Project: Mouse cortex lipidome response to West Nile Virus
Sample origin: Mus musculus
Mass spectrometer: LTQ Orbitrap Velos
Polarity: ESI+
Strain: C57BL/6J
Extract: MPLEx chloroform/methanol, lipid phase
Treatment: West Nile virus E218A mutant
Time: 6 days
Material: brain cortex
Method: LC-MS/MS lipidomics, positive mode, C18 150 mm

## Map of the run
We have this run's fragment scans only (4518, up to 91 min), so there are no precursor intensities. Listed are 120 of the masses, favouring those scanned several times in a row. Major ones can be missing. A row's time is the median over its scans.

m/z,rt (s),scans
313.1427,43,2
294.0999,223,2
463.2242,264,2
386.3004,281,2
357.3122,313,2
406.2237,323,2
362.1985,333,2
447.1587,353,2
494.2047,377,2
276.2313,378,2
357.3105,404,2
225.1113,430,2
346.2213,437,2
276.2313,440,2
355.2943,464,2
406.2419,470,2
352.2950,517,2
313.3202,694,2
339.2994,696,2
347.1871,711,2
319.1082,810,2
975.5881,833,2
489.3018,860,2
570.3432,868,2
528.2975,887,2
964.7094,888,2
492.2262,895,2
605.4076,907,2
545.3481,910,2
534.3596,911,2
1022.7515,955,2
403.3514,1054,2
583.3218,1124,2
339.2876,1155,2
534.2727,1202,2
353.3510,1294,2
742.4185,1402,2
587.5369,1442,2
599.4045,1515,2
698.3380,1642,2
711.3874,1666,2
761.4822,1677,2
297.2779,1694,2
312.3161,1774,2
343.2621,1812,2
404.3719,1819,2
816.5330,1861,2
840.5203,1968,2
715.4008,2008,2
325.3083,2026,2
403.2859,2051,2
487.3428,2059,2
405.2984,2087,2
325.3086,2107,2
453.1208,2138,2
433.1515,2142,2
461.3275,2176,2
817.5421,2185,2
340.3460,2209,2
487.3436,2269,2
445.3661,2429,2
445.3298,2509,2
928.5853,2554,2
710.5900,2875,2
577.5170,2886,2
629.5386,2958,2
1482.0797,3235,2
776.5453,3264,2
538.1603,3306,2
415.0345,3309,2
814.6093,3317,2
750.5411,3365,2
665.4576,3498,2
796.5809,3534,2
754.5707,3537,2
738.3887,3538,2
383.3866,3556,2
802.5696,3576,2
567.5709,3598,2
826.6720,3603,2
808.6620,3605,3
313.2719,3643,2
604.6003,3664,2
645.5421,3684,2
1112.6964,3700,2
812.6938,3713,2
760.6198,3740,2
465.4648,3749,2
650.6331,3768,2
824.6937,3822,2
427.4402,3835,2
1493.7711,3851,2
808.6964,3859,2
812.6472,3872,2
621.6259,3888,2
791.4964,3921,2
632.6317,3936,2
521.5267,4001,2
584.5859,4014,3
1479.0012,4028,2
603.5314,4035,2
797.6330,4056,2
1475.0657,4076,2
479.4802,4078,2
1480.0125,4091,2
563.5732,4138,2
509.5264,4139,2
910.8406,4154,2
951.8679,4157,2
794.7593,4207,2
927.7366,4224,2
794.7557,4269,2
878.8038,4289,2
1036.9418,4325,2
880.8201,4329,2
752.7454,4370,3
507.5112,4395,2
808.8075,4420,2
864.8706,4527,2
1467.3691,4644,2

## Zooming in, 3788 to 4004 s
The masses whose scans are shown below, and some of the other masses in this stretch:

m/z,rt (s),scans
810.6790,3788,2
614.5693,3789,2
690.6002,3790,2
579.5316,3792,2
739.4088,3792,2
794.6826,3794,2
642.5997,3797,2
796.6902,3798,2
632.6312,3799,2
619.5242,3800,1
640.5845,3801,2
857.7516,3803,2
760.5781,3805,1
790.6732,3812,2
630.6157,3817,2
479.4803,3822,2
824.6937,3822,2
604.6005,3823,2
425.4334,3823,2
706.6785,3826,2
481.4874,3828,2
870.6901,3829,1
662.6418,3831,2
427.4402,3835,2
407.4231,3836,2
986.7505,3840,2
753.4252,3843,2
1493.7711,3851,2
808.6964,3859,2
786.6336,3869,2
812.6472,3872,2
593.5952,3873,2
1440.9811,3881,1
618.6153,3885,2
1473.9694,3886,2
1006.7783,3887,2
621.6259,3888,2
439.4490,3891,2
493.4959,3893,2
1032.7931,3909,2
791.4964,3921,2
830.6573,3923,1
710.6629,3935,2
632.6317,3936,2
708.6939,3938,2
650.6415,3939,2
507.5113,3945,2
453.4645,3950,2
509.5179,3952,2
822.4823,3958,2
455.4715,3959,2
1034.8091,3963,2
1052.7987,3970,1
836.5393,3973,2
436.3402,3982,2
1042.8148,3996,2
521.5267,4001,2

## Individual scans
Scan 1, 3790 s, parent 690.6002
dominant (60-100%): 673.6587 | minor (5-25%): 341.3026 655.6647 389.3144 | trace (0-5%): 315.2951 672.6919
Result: Tentative composition C43H80NO5+. Much of the strong signal is not assigned to this ion.

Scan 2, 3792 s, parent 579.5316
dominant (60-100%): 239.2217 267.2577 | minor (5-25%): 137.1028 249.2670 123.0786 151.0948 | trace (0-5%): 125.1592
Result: The ion is C37H71O4+. A better scan would help confirm this.

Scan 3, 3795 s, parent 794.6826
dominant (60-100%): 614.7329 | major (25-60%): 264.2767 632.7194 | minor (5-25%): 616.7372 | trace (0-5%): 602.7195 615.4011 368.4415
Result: The ion is C48H92NO7+. A better scan would help confirm this. Much of the strong signal is not assigned to this ion.

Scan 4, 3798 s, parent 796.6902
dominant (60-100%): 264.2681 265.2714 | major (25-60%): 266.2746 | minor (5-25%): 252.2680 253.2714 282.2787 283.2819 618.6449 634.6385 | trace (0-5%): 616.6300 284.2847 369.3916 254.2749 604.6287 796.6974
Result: Tentative composition C48H92NO7+. The selected precursor is its M+2 isotope peak.

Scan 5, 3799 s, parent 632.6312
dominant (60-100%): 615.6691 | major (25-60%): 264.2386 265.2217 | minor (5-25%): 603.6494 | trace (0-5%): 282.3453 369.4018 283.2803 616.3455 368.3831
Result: Tentative composition C42H82NO2+. A better scan would help confirm this. Much of the strong signal is not assigned to this ion.

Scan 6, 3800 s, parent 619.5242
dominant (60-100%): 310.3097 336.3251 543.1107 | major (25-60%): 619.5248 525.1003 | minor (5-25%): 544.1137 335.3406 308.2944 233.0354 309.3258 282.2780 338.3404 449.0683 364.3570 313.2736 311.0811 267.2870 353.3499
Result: Tentative composition C37H72NaO5+. A better scan would help confirm this. Much of the strong signal is not assigned to this ion.

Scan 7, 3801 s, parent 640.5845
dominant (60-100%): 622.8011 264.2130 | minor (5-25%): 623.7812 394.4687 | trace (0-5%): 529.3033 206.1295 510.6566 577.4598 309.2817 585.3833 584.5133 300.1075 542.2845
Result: Tentative composition C39H78NO5+. Much of the strong signal is not assigned to this ion.

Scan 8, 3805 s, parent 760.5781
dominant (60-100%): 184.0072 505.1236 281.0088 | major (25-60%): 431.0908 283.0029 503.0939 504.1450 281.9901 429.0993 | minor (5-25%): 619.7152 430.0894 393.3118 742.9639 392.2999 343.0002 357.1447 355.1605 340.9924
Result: Tentative composition C42H83NO8P+. A better scan would help confirm this. Much of the strong signal is not assigned to this ion.

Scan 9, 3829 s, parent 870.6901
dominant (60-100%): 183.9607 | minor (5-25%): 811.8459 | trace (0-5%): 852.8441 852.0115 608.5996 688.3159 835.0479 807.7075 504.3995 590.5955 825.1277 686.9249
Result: Tentative composition C50H97NO8P+.

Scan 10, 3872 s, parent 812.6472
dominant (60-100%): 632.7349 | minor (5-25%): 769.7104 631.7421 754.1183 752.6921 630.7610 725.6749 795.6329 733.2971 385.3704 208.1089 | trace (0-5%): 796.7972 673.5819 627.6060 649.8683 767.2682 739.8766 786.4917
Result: The ion is C47H91NO7P+. A better scan would help confirm this.

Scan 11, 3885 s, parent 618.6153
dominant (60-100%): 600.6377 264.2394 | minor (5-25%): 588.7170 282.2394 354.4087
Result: The ion is C41H80NO2+. A better scan would help confirm this. Much of the strong signal is not assigned to this ion.

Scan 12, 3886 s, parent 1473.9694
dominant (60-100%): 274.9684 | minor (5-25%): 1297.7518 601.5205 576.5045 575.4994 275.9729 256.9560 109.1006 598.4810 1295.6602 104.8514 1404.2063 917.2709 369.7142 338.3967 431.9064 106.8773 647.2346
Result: A weak lead: CL 72:7, C81H144O17P2, [M+Na]+. A better scan would help confirm this.
Assigned peaks:
- 274.9684 C3H10NaO9P2+
- 109.1006 C8H13+

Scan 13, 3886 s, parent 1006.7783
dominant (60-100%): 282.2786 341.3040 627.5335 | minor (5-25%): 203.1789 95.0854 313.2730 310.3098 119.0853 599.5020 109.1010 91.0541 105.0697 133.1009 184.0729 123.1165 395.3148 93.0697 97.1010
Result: Tentative composition C59H109NO9P+.
Possible structures for C59H108NO9P [M+H]+ (probability):
- CCCCCC=CCC=CCC=CCC=CCCCC(=O)OC(COC(=O)CCCCCCCCCCCCCCCCC)COP(=O)(O)OCCNC(=O)CCCCCCCCCCCCCCC, p=0.25
- CCCCCC=CCC=CCC=CCC=CCCCC(=O)OCC(COP(=O)(O)OCCNC(=O)CCCCCCCCCCCCCCC)OC(=O)CCCCCCCCCCCCCCCCC, p=0.20
- none of these, p=0.55
Assigned peaks:
- 627.5335 C41H71O4+
- 599.5020 C39H67O4+
- 395.3148 C24H43O4+
- 341.3040 C21H41O3+
- 313.2730 C19H37O3+
- 310.3098 C20H40NO+
- 282.2786 C18H36NO+
- 203.1789 C15H23+
- 184.0729 C5H15NO4P+
- 133.1009 C10H13+
- 123.1165 C9H15+
- 119.0853 C9H11+
- 109.1010 C8H13+
- 105.0697 C8H9+
- 97.1010 C7H13+
- 95.0854 C7H11+
- 93.0697 C7H9+
- 91.0541 C7H7+

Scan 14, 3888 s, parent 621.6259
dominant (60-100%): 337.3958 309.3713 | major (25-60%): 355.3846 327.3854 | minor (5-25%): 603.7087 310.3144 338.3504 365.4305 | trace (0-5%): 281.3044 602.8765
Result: The ion is C40H81N2O2+. A better scan would help confirm this. Much of the strong signal is not assigned to this ion.

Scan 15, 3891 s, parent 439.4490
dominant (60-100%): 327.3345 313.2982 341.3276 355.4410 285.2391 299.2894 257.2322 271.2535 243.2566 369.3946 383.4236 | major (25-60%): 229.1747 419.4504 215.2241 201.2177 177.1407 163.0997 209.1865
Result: The ion is C29H59O2+. A better scan would help confirm this. Much of the strong signal is not assigned to this ion.

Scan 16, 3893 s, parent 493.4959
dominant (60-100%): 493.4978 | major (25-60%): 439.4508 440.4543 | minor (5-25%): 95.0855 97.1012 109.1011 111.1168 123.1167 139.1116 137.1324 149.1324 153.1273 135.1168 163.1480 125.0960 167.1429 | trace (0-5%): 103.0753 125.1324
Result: Tentative composition C33H65O2+. This ion alone may not settle the call.
Assigned peaks:
- 493.4978 C33H65O2+ (precursor)
- 439.4508 C29H59O2+ (loss of C4H6)
- 167.1429 C11H19O+
- 163.1480 C12H19+
- 153.1273 C10H17O+
- 149.1324 C11H17+
- 139.1116 C9H15O+
- 137.1324 C10H17+
- 135.1168 C10H15+
- 125.1324 C9H17+
- 125.0960 C8H13O+
- 123.1167 C9H15+
- 111.1168 C8H15+
- 109.1011 C8H13+
- 103.0753 C5H11O2+
- 97.1012 C7H13+
- 95.0855 C7H11+

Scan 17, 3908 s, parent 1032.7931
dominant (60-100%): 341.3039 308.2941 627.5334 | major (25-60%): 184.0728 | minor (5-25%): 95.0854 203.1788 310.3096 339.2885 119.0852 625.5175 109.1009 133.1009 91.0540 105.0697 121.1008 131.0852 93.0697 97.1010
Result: Tentative composition C61H111NO9P+.
Possible structures for C61H110NO9P [M+H]+ (probability):
- CCC=CCC=CCC=CCC=CCCCCCCC(=O)OCC(COP(=O)(O)OCCNC(=O)CCCCCCCC=CCCCCCCCC)OC(=O)CCCCCCCCCCCCCCCCC, p=0.10
- CCC=CCC=CCC=CCC=CCCCCCCC(=O)OC(COC(=O)CCCCCCCCCCCCCCCCC)COP(=O)(O)OCCNC(=O)CCCCCCCCCC=CCCCCCC, p=0.08
- CCCCCC=CCC=CCC=CCC=CCCCC(=O)OCC(COP(=O)(O)OCCNC(=O)CCCCCCCCCC=CCCCCCC)OC(=O)CCCCCCCCCCCCCCCCC, p=0.04
- CCCCCC=CCC=CCC=CCC=CCCCC(=O)OC(COC(=O)CCCCCCCCCCCCCCCCC)COP(=O)(O)OCCNC(=O)CCCCCCCC=CCCCCCCCC, p=0.04
- CCCCCC=CCC=CCC=CCC=CCCCC(=O)OCC(COP(=O)(O)OCCNC(=O)CCCCCCCC=CCCCCCCCC)OC(=O)CCCCCCCCCCCCCCCCC, p=0.04
- none of these, p=0.70
Assigned peaks:
- 627.5334 C41H71O4+
- 341.3039 C21H41O3+
- 339.2885 C21H39O3+
- 310.3096 C20H40NO+
- 308.2941 C20H38NO+
- 203.1788 C15H23+
- 184.0728 C5H15NO4P+
- 133.1009 C10H13+
- 131.0852 C10H11+
- 121.1008 C9H13+
- 119.0852 C9H11+
- 109.1009 C8H13+
- 105.0697 C8H9+
- 97.1010 C7H13+
- 95.0854 C7H11+
- 93.0697 C7H9+
- 91.0540 C7H7+

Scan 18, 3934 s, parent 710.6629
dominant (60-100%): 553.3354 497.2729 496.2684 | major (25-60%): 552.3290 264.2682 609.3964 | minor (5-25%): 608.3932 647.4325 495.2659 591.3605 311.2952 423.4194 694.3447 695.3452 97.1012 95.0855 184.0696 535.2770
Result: Small ions: 97.1012 C7H13+, 95.0855 C7H11+. No confident formula. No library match.

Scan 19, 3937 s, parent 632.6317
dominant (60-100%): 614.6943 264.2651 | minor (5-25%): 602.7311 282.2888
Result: Tentative composition C42H82NO2+. A better scan would help confirm this. Much of the strong signal is not assigned to this ion.

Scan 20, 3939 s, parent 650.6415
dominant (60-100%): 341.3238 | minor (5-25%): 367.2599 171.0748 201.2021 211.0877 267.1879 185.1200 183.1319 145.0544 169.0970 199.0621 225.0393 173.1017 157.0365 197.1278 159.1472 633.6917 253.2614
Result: Tentative composition C42H84NO3+. A better scan would help confirm this. Much of the strong signal is not assigned to this ion.

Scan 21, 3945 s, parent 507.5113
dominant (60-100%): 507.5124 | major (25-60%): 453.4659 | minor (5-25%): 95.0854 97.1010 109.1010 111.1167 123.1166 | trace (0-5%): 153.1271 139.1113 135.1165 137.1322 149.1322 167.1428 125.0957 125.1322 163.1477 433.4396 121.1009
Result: Tentative composition C34H67O2+.
Assigned peaks:
- 507.5124 C34H67O2+ (precursor)
- 453.4659 C30H61O2+ (loss of C4H6)
- 433.4396 C30H57O+ (loss of C4H10O)
- 167.1428 C11H19O+
- 163.1477 C12H19+
- 153.1271 C10H17O+
- 149.1322 C11H17+
- 139.1113 C9H15O+
- 137.1322 C10H17+
- 135.1165 C10H15+
- 125.1322 C9H17+
- 125.0957 C8H13O+
- 123.1166 C9H15+
- 121.1009 C9H13+
- 111.1167 C8H15+
- 109.1010 C8H13+
- 97.1010 C7H13+
- 95.0854 C7H11+

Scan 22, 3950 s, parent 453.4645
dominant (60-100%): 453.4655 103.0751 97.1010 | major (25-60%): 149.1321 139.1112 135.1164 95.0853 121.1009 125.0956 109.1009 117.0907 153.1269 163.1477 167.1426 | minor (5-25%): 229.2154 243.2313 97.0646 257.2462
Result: [M+H]+ of C30H60O2; a weak lead is methyl nonacosanoate, CCCCCCCCCCCCCCCCCCCCCCCCCCCCC(=O)OC or something close to it.
Possible structures for C30H60O2 [M+H]+ (probability):
- methyl nonacosanoate, CCCCCCCCCCCCCCCCCCCCCCCCCCCCC(=O)OC, p=0.37
- ethyl octacosanoate, CCCCCCCCCCCCCCCCCCCCCCCCCCCC(=O)OCC, p=0.06
- Octyl docosanoate, CCCCCCCCCCCCCCCCCCCCCC(=O)OCCCCCCCC, p=0.04
- none of these, p=0.53
Assigned peaks:
- 453.4655 C30H61O2+ (precursor)
- 257.2462 C16H33O2+
- 243.2313 C15H31O2+
- 229.2154 C14H29O2+
- 167.1426 C11H19O+
- 163.1477 C12H19+
- 153.1269 C10H17O+
- 149.1321 C11H17+
- 139.1112 C9H15O+
- 135.1164 C10H15+
- 125.0956 C8H13O+
- 121.1009 C9H13+
- 117.0907 C6H13O2+
- 109.1009 C8H13+
- 103.0751 C5H11O2+
- 97.1010 C7H13+
- 97.0646 C6H9O+
- 95.0853 C7H11+

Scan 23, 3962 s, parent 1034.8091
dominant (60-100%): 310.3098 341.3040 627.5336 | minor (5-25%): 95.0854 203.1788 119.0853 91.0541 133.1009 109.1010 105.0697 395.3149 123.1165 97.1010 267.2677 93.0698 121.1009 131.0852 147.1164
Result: Small ions: 147.1164 C11H15+, 133.1009 C10H13+, 131.0852 C10H11+, 123.1165 C9H15+, 121.1009 C9H13+, 119.0853 C9H11+, 109.1010 C8H13+, 105.0697 C8H9+, 97.1010 C7H13+, 95.0854 C7H11+, 93.0698 C7H9+, 91.0541 C7H7+. No confident formula. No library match.

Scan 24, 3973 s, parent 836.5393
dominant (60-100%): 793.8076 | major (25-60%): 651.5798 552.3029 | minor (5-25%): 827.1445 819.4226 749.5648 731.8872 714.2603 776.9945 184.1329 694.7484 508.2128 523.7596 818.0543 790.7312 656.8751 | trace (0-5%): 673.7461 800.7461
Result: The ion is C46H79NO10P+. A better scan would help confirm this.

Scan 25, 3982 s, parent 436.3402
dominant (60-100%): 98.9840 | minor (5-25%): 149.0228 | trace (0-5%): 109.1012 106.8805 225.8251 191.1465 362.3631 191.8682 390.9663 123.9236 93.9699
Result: Tentative composition C26H46NO4+. A better scan would help confirm this. Much of the strong signal is not assigned to this ion.

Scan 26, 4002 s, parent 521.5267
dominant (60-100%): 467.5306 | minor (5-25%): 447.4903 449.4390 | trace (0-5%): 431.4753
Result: Likely inorganic or metal-containing ion. A better scan would help confirm this.

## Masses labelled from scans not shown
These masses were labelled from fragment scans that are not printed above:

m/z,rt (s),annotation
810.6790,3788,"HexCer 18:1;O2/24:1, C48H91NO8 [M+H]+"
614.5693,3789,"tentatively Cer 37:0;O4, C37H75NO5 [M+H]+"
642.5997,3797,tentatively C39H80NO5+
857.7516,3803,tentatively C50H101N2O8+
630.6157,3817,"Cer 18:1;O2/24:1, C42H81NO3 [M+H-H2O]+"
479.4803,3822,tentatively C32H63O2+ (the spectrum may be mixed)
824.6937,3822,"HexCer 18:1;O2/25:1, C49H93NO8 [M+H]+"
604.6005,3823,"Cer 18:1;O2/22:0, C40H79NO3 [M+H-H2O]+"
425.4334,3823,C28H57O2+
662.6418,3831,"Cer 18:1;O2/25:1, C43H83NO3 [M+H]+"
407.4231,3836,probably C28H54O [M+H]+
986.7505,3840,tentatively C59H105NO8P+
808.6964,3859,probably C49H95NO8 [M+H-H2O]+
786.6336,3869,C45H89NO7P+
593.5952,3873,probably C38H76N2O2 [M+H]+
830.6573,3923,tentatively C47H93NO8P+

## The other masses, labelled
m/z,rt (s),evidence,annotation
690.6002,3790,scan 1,tentatively C43H80NO5+ (the spectrum may be mixed)
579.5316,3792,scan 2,probably C37H71O4+
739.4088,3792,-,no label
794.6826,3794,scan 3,probably C48H92NO7+ (the spectrum may be mixed)
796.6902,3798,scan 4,perhaps an isotope peak of C48H92NO7+
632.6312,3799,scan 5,tentatively C42H82NO2+ (the spectrum may be mixed)
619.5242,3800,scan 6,tentatively C37H72NaO5+ (the spectrum may be mixed)
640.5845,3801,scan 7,tentatively C39H78NO5+ (the spectrum may be mixed)
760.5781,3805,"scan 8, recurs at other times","tentatively C42H83NO8P+ (the spectrum may be mixed) (perhaps background, or a peak's tail)"
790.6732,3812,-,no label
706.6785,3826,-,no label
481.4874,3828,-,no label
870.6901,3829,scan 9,tentatively C50H97NO8P+
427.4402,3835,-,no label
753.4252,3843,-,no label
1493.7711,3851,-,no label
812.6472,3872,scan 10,probably C47H91NO7P+
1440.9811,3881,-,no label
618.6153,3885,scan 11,probably C41H80NO2+ (the spectrum may be mixed)
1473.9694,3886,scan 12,"tentatively CL 72:7, C81H144O17P2 [M+Na]+"
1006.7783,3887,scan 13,tentatively C59H109NO9P+
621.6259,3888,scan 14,probably C40H81N2O2+ (the spectrum may be mixed)
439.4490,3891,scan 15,probably C29H59O2+ (the spectrum may be mixed)
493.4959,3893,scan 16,tentatively C33H65O2+
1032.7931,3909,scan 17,tentatively C61H111NO9P+
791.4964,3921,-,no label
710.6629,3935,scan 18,no label
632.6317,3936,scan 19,tentatively C42H82NO2+ (the spectrum may be mixed)
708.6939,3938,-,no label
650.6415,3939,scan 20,tentatively C42H84NO3+ (the spectrum may be mixed)
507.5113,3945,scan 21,tentatively C34H67O2+
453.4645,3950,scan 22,"tentatively methyl nonacosanoate or an isomer, C30H60O2 [M+H]+"
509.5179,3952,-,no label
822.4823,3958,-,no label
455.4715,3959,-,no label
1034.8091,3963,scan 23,no label
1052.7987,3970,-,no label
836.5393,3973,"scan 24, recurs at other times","probably C46H79NO10P+ (perhaps background, or a peak's tail)"
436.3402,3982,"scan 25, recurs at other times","tentatively C26H46NO4+ (the spectrum may be mixed) (perhaps background, or a peak's tail)"
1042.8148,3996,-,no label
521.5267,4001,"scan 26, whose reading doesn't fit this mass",no label